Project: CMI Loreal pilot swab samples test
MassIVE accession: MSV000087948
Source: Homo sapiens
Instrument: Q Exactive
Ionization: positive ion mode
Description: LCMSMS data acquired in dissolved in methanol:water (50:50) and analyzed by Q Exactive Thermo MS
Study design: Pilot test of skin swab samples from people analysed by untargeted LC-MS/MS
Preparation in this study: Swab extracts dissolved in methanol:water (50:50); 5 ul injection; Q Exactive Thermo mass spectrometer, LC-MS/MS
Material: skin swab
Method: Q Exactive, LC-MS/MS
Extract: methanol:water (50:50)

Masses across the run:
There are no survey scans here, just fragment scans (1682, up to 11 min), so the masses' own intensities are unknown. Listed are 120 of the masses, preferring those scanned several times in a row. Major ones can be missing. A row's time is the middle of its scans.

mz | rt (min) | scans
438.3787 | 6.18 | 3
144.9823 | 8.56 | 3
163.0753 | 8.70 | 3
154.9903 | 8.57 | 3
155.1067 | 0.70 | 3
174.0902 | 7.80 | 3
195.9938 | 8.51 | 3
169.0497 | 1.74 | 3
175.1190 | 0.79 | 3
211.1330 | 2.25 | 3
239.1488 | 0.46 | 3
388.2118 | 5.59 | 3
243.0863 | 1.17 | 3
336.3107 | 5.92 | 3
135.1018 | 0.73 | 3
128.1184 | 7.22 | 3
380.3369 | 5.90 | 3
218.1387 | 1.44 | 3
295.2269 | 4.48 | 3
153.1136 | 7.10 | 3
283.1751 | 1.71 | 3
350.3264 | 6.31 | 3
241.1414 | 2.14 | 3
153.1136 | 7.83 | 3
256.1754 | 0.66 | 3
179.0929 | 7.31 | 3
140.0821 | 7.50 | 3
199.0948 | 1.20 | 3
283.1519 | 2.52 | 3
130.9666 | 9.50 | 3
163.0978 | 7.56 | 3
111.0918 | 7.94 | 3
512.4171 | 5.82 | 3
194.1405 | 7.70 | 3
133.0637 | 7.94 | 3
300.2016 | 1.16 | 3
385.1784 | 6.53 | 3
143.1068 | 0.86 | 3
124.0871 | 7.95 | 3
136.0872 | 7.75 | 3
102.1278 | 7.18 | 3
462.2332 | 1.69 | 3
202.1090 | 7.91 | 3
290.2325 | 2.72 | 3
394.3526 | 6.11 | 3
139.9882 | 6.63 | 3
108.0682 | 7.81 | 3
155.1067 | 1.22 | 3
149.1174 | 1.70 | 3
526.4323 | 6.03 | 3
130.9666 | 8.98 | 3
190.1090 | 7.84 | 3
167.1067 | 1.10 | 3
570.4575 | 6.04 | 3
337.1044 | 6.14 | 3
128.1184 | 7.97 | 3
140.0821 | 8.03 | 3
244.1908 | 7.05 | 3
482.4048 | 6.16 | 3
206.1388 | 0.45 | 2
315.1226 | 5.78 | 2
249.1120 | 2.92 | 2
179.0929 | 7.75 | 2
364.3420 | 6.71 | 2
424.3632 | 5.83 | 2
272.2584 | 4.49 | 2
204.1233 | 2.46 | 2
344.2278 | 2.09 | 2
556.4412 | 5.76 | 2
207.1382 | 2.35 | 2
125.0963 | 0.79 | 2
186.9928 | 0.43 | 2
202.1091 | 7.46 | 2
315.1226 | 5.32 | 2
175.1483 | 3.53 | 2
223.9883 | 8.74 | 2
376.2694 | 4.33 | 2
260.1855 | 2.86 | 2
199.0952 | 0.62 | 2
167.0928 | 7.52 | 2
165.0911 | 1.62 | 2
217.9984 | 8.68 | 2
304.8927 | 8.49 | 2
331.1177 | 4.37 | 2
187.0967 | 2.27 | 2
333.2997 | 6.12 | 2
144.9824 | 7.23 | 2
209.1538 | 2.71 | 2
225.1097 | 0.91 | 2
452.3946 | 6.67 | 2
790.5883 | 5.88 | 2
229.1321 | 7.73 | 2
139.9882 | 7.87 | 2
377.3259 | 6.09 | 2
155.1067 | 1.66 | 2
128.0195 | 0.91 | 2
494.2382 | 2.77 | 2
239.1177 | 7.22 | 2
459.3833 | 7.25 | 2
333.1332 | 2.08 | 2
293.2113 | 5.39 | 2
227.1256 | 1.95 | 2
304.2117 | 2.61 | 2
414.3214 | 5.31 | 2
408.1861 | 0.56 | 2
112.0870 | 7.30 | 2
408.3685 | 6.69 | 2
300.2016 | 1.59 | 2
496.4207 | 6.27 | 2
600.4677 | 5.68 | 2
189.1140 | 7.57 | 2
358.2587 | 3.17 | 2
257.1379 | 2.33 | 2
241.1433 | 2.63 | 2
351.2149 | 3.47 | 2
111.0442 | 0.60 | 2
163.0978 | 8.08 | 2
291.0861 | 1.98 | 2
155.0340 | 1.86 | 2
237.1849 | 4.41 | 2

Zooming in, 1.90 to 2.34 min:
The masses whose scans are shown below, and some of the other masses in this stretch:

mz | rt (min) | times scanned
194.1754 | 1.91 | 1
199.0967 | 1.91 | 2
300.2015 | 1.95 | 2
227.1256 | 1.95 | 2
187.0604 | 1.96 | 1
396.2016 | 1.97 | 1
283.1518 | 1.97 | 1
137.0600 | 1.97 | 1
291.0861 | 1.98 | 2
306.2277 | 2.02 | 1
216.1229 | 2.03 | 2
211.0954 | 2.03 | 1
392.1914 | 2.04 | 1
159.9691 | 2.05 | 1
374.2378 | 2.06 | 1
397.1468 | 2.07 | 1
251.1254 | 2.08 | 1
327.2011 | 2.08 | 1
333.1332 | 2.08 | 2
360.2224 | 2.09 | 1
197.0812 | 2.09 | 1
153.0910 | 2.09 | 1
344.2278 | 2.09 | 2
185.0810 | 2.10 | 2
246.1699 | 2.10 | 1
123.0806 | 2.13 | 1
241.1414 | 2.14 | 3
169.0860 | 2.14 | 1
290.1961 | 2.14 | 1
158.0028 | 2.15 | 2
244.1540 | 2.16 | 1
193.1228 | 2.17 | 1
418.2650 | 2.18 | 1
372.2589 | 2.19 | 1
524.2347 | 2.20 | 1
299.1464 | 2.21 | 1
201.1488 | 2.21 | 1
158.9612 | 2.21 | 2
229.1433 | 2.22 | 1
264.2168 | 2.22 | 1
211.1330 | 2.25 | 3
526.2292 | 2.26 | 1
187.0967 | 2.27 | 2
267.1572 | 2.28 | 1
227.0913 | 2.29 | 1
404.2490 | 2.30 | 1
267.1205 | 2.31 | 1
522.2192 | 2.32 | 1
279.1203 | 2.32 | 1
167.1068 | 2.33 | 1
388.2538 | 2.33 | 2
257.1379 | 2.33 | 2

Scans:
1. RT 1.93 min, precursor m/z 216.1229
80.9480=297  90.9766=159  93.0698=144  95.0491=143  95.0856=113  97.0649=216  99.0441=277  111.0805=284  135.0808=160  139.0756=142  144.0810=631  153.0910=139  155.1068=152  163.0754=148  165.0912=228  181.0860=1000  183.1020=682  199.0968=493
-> The ion is C10H18NO4+. (p = 1.00).
Assigned peaks:
  m/z 93.0698 C7H9+
  m/z 95.0491 C6H7O+
  m/z 95.0856 C7H11+
  m/z 97.0649 C6H9O+
  m/z 99.0441 C5H7O2+
  m/z 111.0805 C7H11O+
  m/z 135.0808 C9H11O+
  m/z 139.0756 C8H11O2+
  m/z 153.0910 C9H13O2+
  m/z 155.1068 C9H15O2+
  m/z 163.0754 C10H11O2+
  m/z 181.0860 C10H13O3+
  m/z 199.0968 C10H15O4+

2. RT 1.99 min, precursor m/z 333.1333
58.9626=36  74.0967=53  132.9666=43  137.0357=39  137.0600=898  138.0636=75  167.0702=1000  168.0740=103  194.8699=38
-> The ion is C18H21O6+. (p = 1.00).
Assigned peaks:
  m/z 137.0600 C8H9O2+
  m/z 167.0702 C9H11O3+

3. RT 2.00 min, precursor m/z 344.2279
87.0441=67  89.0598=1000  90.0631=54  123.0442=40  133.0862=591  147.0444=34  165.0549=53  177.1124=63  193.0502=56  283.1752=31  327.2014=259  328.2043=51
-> Best structure, with high confidence: heptaethylene glycol, OCCOCCOCCOCCOCCOCCOCCO (C14H30O8, [M+NH4]+). (p = 0.94). Likely class: Organooxygen compounds.
Chance of each structure for C14H30O8 [M+NH4]+:
  heptaethylene glycol, OCCOCCOCCOCCOCCOCCOCCO (0.94)
  none of these (0.06)
Assigned peaks:
  m/z 87.0441 C4H7O2+
  m/z 89.0598 C4H9O2+
  m/z 133.0862 C6H13O3+
  m/z 165.0549 C9H9O3+
  m/z 177.1124 C8H17O4+
  m/z 327.2014 C14H31O8+

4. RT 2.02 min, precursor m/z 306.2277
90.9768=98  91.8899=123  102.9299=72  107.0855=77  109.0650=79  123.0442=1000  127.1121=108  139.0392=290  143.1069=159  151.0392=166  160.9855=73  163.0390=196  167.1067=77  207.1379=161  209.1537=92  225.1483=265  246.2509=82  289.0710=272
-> C15H32NO5+; most likely C15H28O5 as [M+NH4]+. No structure assigned. This scan alone may not settle the call. (p = 0.71).
Assigned peaks:
  m/z 107.0855 C8H11+
  m/z 109.0650 C7H9O+
  m/z 123.0442 C7H7O2+
  m/z 127.1121 C8H15O+
  m/z 139.0392 C7H7O3+
  m/z 143.1069 C8H15O2+
  m/z 167.1067 C10H15O2+
  m/z 207.1379 C13H19O2+
  m/z 209.1537 C13H21O2+
  m/z 225.1483 C13H21O3+

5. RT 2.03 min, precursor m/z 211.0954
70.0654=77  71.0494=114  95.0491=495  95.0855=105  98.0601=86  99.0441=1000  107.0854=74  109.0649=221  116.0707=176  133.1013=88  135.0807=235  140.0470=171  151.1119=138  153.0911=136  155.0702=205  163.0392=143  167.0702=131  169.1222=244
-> Low-mass fragments fit 155.0702 C8H11O3+, 153.0911 C9H13O2+, 151.1119 C10H15O+, 135.0807 C9H11O+, 133.1013 C10H13+, 116.0707 C5H10NO2+, 109.0649 C7H9O+, 107.0854 C8H11+, 99.0441 C5H7O2+, 95.0855 C7H11+, 95.0491 C6H7O+, 71.0494 C4H7O+, 70.0654 C4H8N+.

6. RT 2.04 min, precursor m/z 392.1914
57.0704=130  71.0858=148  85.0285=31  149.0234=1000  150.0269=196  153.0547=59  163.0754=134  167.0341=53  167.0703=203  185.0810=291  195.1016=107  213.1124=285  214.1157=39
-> Tentatively Dihydrosyringin, COc1cc(CCCO)cc(OC)c1OC1OC(CO)C(O)C(O)C1O or a related isomer (C17H26O9, [M+NH4]+). (p = 0.52).
Chance of each structure for C17H26O9 [M+NH4]+:
  Dihydrosyringin, COc1cc(CCCO)cc(OC)c1OC1OC(CO)C(O)C(O)C1O (0.34)
  none of these (0.66)
Assigned peaks:
  m/z 57.0704 C4H9+
  m/z 71.0858 C5H11+
  m/z 149.0234 C8H5O3+
  m/z 153.0547 C8H9O3+
  m/z 163.0754 C10H11O2+
  m/z 167.0341 C8H7O4+
  m/z 167.0703 C9H11O3+
  m/z 185.0810 C9H13O4+
  m/z 195.1016 C11H15O3+
  m/z 213.1124 C11H17O4+

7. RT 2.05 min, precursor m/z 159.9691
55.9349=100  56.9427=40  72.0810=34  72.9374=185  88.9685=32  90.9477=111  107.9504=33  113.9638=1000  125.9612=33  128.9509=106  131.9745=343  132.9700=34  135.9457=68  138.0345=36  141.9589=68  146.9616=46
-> Reads as inorganic or metal-containing ion. (p = 0.80)

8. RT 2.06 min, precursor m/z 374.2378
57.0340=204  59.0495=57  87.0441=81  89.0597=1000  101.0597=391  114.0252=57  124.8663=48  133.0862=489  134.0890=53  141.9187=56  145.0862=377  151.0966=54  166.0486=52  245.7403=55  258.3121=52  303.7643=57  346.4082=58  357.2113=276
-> C15H36NO9+; most likely C15H32O9 as [M+NH4]+. No structure assigned. (p = 0.97). Likely class: Glycerolipids.
Chance of each structure for C15H32O9 [M+NH4]+:
  1,3-bis[2-[2-(2-hydroxyethoxy)ethoxy]ethoxy]propan-2-ol, OCCOCCOCCOCC(O)COCCOCCOCCO (0.32)
  OCCOCCOCC(COCCOCCO)OCCOCCO (0.07)
  OCCOCCOCCOCCOCCOCCOCC(O)CO (0.04)
  none of these (0.57)
Assigned peaks:
  m/z 57.0340 C3H5O+
  m/z 59.0495 C3H7O+
  m/z 87.0441 C4H7O2+
  m/z 89.0597 C4H9O2+
  m/z 101.0597 C5H9O2+
  m/z 133.0862 C6H13O3+
  m/z 145.0862 C7H13O3+
  m/z 151.0966 C6H15O4+
  m/z 357.2113 C15H33O9+

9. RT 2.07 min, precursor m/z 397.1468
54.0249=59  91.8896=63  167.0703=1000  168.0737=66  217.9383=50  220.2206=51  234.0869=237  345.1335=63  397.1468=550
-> Elutes with scan 6, and the two masses fit one molecule, C17H26O9, as [M+NH4]+ there and [M+Na]+ here. Tentatively Dihydrosyringin, COc1cc(CCCO)cc(OC)c1OC1OC(CO)C(O)C(O)C1O or a related isomer (C17H26O9, [M+Na]+). (p = 0.52).
Chance of each structure for C17H26O9 [M+Na]+:
  Dihydrosyringin, COc1cc(CCCO)cc(OC)c1OC1OC(CO)C(O)C(O)C1O (0.43)
  none of these (0.57)
Assigned peaks:
  m/z 167.0703 C9H11O3+
  m/z 234.0869 C11H15NaO4+•
  m/z 397.1468 precursor

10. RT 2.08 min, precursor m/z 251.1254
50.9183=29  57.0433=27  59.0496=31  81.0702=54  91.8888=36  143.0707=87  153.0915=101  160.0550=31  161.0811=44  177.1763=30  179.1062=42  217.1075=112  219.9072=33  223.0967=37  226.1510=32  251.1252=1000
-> The ion is C12H20NaO4+. This ion alone may not settle the call.

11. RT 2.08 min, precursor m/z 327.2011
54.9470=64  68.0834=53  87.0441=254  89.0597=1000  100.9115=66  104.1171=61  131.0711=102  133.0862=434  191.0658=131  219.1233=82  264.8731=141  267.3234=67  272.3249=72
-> Appears at about the same time as scan 3, and together they fit one molecule, C14H30O8, as [M+NH4]+ there and [M+H]+ here. [M+H]+ of C14H30O8, probably heptaethylene glycol, OCCOCCOCCOCCOCCOCCOCCO. (p = 0.84). Likely class: Organooxygen compounds.
Chance of each structure for C14H30O8 [M+H]+:
  heptaethylene glycol, OCCOCCOCCOCCOCCOCCOCCO (0.84)
  none of these (0.16)
Assigned peaks:
  m/z 87.0441 C4H7O2+
  m/z 89.0597 C4H9O2+
  m/z 131.0711 C6H11O3+
  m/z 133.0862 C6H13O3+

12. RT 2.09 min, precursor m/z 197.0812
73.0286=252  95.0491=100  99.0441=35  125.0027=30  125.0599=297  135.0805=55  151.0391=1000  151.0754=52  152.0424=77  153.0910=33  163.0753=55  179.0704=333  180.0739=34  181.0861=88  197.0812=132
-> C10H13O4+; most likely C10H12O4 as [M+H]+. No structure assigned. (p = 0.99). Likely class: Organooxygen compounds.
Chance of each structure for C10H12O4 [M+H]+:
  beta-Hydroxypropiovanillone, COc1cc(C(=O)CCO)ccc1O (0.12)
  none of these (0.88)
Assigned peaks:
  m/z 73.0286 C3H5O2+
  m/z 95.0491 C6H7O+
  m/z 125.0599 C7H9O2+
  m/z 135.0805 C9H11O+
  m/z 151.0391 C8H7O3+
  m/z 151.0754 C9H11O2+
  m/z 179.0704 C10H11O3+
  m/z 197.0812 precursor

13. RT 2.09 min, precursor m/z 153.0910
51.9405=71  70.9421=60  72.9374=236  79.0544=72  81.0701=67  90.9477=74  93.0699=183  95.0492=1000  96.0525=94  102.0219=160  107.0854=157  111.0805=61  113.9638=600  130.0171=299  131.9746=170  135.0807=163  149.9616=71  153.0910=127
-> C9H13O2+; most likely C9H12O2 as [M+H]+. No structure assigned. (p = 0.78).
Assigned peaks:
  m/z 79.0544 C6H7+
  m/z 81.0701 C6H9+
  m/z 93.0699 C7H9+
  m/z 95.0492 C6H7O+
  m/z 107.0854 C8H11+
  m/z 111.0805 C7H11O+
  m/z 135.0807 C9H11O+
  m/z 153.0910 precursor

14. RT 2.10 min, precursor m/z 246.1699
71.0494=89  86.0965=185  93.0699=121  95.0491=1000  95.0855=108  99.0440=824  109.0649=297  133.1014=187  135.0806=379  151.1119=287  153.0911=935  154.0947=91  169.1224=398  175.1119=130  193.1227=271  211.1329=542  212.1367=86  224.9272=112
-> C12H24NO4+; most likely C12H20O4 as [M+NH4]+. No structure assigned. (p = 0.96).
Assigned peaks:
  m/z 71.0494 C4H7O+
  m/z 93.0699 C7H9+
  m/z 95.0491 C6H7O+
  m/z 95.0855 C7H11+
  m/z 99.0440 C5H7O2+
  m/z 109.0649 C7H9O+
  m/z 133.1014 C10H13+
  m/z 135.0806 C9H11O+
  m/z 151.1119 C10H15O+
  m/z 153.0911 C9H13O2+
  m/z 169.1224 C10H17O2+
  m/z 175.1119 C12H15O+
  m/z 193.1227 C12H17O2+
  m/z 211.1329 C12H19O3+

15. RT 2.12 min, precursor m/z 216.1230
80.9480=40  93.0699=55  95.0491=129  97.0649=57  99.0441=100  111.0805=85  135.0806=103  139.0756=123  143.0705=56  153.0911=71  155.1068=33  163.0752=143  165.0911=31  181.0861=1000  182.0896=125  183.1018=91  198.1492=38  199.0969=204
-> C10H18NO4+; most likely C10H14O4 as [M+NH4]+. No structure assigned. (p = 0.98).
Chance of each structure for C10H14O4 [M+NH4]+:
  1-(2-methyl-5-oxooxolan-2-yl)pentane-1,4-dione, CC(=O)CCC(=O)C1(C)CCC(=O)O1 (0.15)
  5-methyl-5-[(5-oxooxolan-2-yl)methyl]oxolan-2-one, CC1(CC2CCC(=O)O2)CCC(=O)O1 (0.03)
  none of these (0.82)
Assigned peaks:
  m/z 93.0699 C7H9+
  m/z 95.0491 C6H7O+
  m/z 97.0649 C6H9O+
  m/z 99.0441 C5H7O2+
  m/z 111.0805 C7H11O+
  m/z 135.0806 C9H11O+
  m/z 139.0756 C8H11O2+
  m/z 143.0705 C7H11O3+
  m/z 153.0911 C9H13O2+
  m/z 163.0752 C10H11O2+
  m/z 181.0861 C10H13O3+
  m/z 199.0969 C10H15O4+

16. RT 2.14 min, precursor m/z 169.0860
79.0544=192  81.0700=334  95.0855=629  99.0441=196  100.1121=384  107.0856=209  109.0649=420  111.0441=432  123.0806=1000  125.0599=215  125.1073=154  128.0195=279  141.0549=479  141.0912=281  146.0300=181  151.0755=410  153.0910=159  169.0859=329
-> The ion is C9H13O3+. (p = 1.00).
Assigned peaks:
  m/z 79.0544 C6H7+
  m/z 81.0700 C6H9+
  m/z 95.0855 C7H11+
  m/z 99.0441 C5H7O2+
  m/z 107.0856 C8H11+
  m/z 109.0649 C7H9O+
  m/z 111.0441 C6H7O2+
  m/z 123.0806 C8H11O+
  m/z 125.0599 C7H9O2+
  m/z 141.0549 C7H9O3+
  m/z 141.0912 C8H13O2+
  m/z 151.0755 C9H11O2+
  m/z 169.0859 precursor

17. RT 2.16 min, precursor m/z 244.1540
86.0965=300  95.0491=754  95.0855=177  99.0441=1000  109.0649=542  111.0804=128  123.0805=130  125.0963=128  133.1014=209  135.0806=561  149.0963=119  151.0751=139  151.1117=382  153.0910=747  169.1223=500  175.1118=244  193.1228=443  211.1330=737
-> The ion is C12H22NO4+. (p = 0.99).
Assigned peaks:
  m/z 86.0965 C5H12N+
  m/z 95.0491 C6H7O+
  m/z 95.0855 C7H11+
  m/z 99.0441 C5H7O2+
  m/z 109.0649 C7H9O+
  m/z 111.0804 C7H11O+
  m/z 123.0805 C8H11O+
  m/z 125.0963 C8H13O+
  m/z 133.1014 C10H13+
  m/z 135.0806 C9H11O+
  m/z 149.0963 C10H13O+
  m/z 151.0751 C9H11O2+
  m/z 151.1117 C10H15O+
  m/z 153.0910 C9H13O2+
  m/z 169.1223 C10H17O2+

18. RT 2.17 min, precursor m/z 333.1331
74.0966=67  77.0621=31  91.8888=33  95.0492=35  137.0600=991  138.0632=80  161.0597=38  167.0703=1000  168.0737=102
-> The ion is C18H21O6+. (p = 1.00).
Assigned peaks:
  m/z 137.0600 C8H9O2+
  m/z 167.0703 C9H11O3+

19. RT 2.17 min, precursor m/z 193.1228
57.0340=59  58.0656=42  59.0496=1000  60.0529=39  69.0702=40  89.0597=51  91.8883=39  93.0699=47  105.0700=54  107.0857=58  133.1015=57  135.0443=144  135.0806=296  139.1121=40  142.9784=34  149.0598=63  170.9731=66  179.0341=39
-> Elutes with scan 14, and together they fit one molecule, C12H20O4, as [M+NH4]+ there and [M+H-2H2O]+ here. That would make the ion C12H17O2+.
Chance of each structure for C12H16O2 [M+H]+:
  4-Methyl-2-(1-phenylethyl)-1,3-dioxolane, CC1COC(C(C)c2ccccc2)O1 (0.18)
  none of these (0.82)
Assigned peaks:
  m/z 57.0340 C3H5O+
  m/z 59.0496 C3H7O+
  m/z 93.0699 C7H9+
  m/z 105.0700 C8H9+
  m/z 107.0857 C8H11+
  m/z 133.1015 C10H13+
  m/z 135.0443 C8H7O2+
  m/z 135.0806 C9H11O+
  m/z 149.0598 C9H9O2+

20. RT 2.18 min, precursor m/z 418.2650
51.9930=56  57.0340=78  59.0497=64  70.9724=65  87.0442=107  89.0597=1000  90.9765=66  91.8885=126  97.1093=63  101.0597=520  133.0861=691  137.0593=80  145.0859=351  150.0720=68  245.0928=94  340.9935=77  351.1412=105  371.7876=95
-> C17H40NO10+; most likely C17H36O10 as [M+NH4]+. No structure assigned. (p = 0.95). Likely class: Glycerolipids.
Chance of each structure for C17H36O10 [M+NH4]+:
  OCCOCCOCCOCCOCC(O)COCCOCCOCCO (in silico) (0.14)
  none of these (0.86)
Assigned peaks:
  m/z 57.0340 C3H5O+
  m/z 59.0497 C3H7O+
  m/z 87.0442 C4H7O2+
  m/z 89.0597 C4H9O2+
  m/z 101.0597 C5H9O2+
  m/z 133.0861 C6H13O3+
  m/z 137.0593 C8H9O2+
  m/z 145.0859 C7H13O3+

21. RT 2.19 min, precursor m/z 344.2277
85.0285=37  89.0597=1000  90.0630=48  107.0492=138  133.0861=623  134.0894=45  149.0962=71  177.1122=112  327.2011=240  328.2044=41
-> Best structure, with high confidence: heptaethylene glycol, OCCOCCOCCOCCOCCOCCOCCO (C14H30O8, [M+NH4]+). (p = 0.95). Likely class: Organooxygen compounds.
Chance of each structure for C14H30O8 [M+NH4]+:
  heptaethylene glycol, OCCOCCOCCOCCOCCOCCOCCO (0.95)
  none of these (0.05)
Assigned peaks:
  m/z 89.0597 C4H9O2+
  m/z 107.0492 C7H7O+
  m/z 133.0861 C6H13O3+
  m/z 149.0962 C10H13O+
  m/z 177.1122 C8H17O4+
  m/z 327.2011 C14H31O8+

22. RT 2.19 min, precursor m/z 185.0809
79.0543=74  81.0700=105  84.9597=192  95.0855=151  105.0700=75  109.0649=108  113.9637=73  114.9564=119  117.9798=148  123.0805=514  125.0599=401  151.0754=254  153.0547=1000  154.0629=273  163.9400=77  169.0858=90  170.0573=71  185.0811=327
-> The ion is C9H13O4+. May be an in-source fragment. (p = 1.00).
Assigned peaks:
  m/z 79.0543 C6H7+
  m/z 81.0700 C6H9+
  m/z 95.0855 C7H11+
  m/z 105.0700 C8H9+
  m/z 109.0649 C7H9O+
  m/z 123.0805 C8H11O+
  m/z 125.0599 C7H9O2+
  m/z 153.0547 C8H9O3+
  m/z 154.0629 C8H10O3+•
  m/z 185.0811 precursor

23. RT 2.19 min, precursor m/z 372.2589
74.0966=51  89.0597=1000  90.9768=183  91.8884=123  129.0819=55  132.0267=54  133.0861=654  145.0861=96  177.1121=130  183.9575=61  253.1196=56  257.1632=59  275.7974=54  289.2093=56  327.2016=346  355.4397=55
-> C16H38NO8+; most likely C16H34O8 as [M+NH4]+. No structure assigned. (p = 0.92).
Chance of each structure for C16H34O8 [M+NH4]+:
  CCOCCOCCOCCOCCOCCOCCOCCO (0.19)
  CC(C)(C)OOCCOCCOCCOCCOCCOCCO (in silico) (0.09)
  none of these (0.72)
Assigned peaks:
  m/z 89.0597 C4H9O2+
  m/z 133.0861 C6H13O3+
  m/z 145.0861 C7H13O3+
  m/z 177.1121 C8H17O4+
  m/z 327.2016 C14H31O8+

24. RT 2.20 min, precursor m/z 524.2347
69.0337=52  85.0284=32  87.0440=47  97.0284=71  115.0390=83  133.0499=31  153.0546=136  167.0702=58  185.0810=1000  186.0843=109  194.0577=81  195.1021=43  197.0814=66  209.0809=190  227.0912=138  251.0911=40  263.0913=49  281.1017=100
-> C22H38NO13+; most likely C22H34O13 as [M+NH4]+. No structure assigned. (p = 0.96). Likely class: Organooxygen compounds.
Assigned peaks:
  m/z 69.0337 C4H5O+
  m/z 87.0440 C4H7O2+
  m/z 97.0284 C5H5O2+
  m/z 115.0390 C5H7O3+
  m/z 153.0546 C8H9O3+
  m/z 167.0702 C9H11O3+
  m/z 185.0810 C9H13O4+
  m/z 195.1021 C11H15O3+
  m/z 197.0814 C10H13O4+
  m/z 209.0809 C11H13O4+
  m/z 227.0912 C11H15O5+
  m/z 263.0913 C14H15O5+
  m/z 281.1017 C14H17O6+

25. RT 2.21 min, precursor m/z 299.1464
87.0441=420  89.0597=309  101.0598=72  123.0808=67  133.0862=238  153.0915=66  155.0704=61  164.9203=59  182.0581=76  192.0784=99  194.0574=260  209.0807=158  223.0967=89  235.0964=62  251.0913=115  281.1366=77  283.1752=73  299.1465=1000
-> Precursor loses H2O to 281.1366. Low-mass fragments fit 133.0862 C6H13O3+, 123.0808 C8H11O+, 101.0598 C5H9O2+, 89.0597 C4H9O2+, 87.0441 C4H7O2+. Possible markers: 133.0862 (polyethylene glycol unit), 89.0597 (polyethylene glycol unit).

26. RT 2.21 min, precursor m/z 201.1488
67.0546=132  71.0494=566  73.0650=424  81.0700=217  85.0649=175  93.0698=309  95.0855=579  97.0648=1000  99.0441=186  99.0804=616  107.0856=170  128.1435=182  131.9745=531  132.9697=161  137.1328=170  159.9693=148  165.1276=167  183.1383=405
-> The ion is C11H21O3+. (p = 1.00).
Assigned peaks:
  m/z 67.0546 C5H7+
  m/z 71.0494 C4H7O+
  m/z 73.0650 C4H9O+
  m/z 81.0700 C6H9+
  m/z 85.0649 C5H9O+
  m/z 93.0698 C7H9+
  m/z 95.0855 C7H11+
  m/z 97.0648 C6H9O+
  m/z 99.0441 C5H7O2+
  m/z 99.0804 C6H11O+
  m/z 107.0856 C8H11+
  m/z 137.1328 C10H17+
  m/z 165.1276 C11H17O+
  m/z 183.1383 C11H19O2+

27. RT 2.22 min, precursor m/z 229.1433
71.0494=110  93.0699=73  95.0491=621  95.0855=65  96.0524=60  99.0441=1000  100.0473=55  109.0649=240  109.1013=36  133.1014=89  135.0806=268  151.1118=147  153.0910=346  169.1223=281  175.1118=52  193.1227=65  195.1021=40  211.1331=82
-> C12H21O4+; most likely C12H20O4 as [M+H]+. No structure assigned. (p = 0.96).
Assigned peaks:
  m/z 71.0494 C4H7O+
  m/z 93.0699 C7H9+
  m/z 95.0491 C6H7O+
  m/z 95.0855 C7H11+
  m/z 99.0441 C5H7O2+
  m/z 109.0649 C7H9O+
  m/z 133.1014 C10H13+
  m/z 135.0806 C9H11O+
  m/z 151.1118 C10H15O+
  m/z 153.0910 C9H13O2+
  m/z 169.1223 C10H17O2+
  m/z 175.1118 C12H15O+
  m/z 193.1227 C12H17O2+
  m/z 211.1331 C12H19O3+

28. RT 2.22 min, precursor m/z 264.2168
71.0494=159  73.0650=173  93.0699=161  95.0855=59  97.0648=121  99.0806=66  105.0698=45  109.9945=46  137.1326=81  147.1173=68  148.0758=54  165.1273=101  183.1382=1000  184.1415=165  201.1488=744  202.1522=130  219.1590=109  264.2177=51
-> The ion is C13H30NO4+. (p = 0.91).
Assigned peaks:
  m/z 71.0494 C4H7O+
  m/z 73.0650 C4H9O+
  m/z 93.0699 C7H9+
  m/z 95.0855 C7H11+
  m/z 97.0648 C6H9O+
  m/z 99.0806 C6H11O+
  m/z 105.0698 C8H9+
  m/z 137.1326 C10H17+
  m/z 147.1173 C11H15+
  m/z 165.1273 C11H17O+
  m/z 183.1382 C11H19O2+
  m/z 201.1488 C11H21O3+
  m/z 219.1590 C11H23O4+
  m/z 264.2177 precursor

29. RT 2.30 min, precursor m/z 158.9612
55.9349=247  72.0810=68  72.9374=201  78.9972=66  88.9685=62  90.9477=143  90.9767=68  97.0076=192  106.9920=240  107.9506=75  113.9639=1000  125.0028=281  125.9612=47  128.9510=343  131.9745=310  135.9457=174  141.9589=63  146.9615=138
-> Reads as inorganic or metal-containing ion. (p = 0.80)

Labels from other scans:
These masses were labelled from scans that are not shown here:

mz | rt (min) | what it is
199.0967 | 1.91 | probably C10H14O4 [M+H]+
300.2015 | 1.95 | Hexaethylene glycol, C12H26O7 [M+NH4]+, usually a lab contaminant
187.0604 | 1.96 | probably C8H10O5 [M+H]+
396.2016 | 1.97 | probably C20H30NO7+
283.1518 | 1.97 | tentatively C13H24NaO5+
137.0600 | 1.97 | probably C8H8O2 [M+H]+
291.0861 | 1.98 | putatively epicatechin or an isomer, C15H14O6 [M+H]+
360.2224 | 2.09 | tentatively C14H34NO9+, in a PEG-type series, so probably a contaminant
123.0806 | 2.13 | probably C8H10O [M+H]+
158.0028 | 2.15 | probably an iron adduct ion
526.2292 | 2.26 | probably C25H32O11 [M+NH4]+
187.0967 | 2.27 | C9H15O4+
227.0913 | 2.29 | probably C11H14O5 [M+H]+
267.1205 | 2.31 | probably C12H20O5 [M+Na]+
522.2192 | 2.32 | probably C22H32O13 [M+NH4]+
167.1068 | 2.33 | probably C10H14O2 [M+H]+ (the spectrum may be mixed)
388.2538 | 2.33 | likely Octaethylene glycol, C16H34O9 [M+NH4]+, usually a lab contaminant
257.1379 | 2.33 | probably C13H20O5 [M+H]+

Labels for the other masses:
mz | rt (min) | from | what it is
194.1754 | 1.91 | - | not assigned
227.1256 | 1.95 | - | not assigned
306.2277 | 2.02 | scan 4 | probably C15H28O5 [M+NH4]+
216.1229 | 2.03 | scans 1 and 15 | probably C10H14O4 [M+NH4]+
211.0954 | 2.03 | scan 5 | not assigned
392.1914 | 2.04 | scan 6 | tentatively Dihydrosyringin or an isomer, C17H26O9 [M+NH4]+
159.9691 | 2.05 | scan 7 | probably an inorganic or metal-containing ion
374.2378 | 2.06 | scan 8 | probably C15H32O9 [M+NH4]+
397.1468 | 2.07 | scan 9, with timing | probably [M+Na]+ of the molecule that gives 392.1914 (tentatively Dihydrosyringin or an isomer)
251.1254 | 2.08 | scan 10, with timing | probably [M+Na]+ of the molecule that gives 246.1699 (C12H20O4)
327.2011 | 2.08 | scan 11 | likely heptaethylene glycol, C14H30O8 [M+H]+, usually a lab contaminant
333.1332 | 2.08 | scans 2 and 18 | C18H21O6+
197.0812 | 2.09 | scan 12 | probably C10H12O4 [M+H]+
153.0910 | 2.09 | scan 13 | probably C9H12O2 [M+H]+
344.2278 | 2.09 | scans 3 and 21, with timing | probably [M+NH4]+ of the molecule that gives 327.2011 (likely heptaethylene glycol), usually a lab contaminant
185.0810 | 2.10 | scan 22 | C9H13O4+
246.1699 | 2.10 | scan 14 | probably C12H20O4 [M+NH4]+
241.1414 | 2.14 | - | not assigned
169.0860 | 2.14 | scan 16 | C9H13O3+
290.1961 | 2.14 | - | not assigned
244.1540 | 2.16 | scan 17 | C12H22NO4+
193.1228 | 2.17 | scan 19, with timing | probably [M+H-2H2O]+ of the molecule that gives 229.1433 (C12H20O4)
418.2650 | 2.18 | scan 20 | probably C17H36O10 [M+NH4]+
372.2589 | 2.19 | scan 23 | probably C16H34O8 [M+NH4]+
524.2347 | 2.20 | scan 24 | probably C22H34O13 [M+NH4]+
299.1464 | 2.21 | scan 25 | not assigned
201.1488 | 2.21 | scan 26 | C11H21O3+
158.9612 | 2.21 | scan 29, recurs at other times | probably an inorganic or metal-containing ion (perhaps background, or a peak's tail)
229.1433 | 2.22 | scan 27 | probably C12H20O4 [M+H]+
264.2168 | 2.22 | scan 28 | C13H30NO4+
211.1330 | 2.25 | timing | probably [M+H-H2O]+ of the molecule that gives 229.1433 (C12H20O4)
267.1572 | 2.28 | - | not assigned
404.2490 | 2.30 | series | likely an ethoxylated polymer, one of a series with steps of C2H4O
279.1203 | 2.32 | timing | probably [M+Na]+ of the molecule that gives 257.1379 (C13H20O5)

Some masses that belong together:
- At 2.04 min, 2 masses probably come from one molecule, tentatively Dihydrosyringin or an isomer (C17H26O9): 392.1914 [M+NH4]+ and 397.1468 [M+Na]+.
- At 2.08 min, 2 masses probably come from one molecule, likely heptaethylene glycol (C14H30O8), usually a lab contaminant: 327.2011 [M+H]+ and 344.2278 [M+NH4]+.
- At 2.10 min, 2 masses probably come from one molecule, C12H20O4: 246.1699 [M+NH4]+ and 251.1254 [M+Na]+.
- At 2.22 min, 3 masses probably come from one molecule, C12H20O4: 229.1433 [M+H]+, 211.1330 [M+H-H2O]+ and 193.1228 [M+H-2H2O]+.
- At 2.33 min, 2 masses probably come from one molecule, C13H20O5: 257.1379 [M+H]+ and 279.1203 [M+Na]+.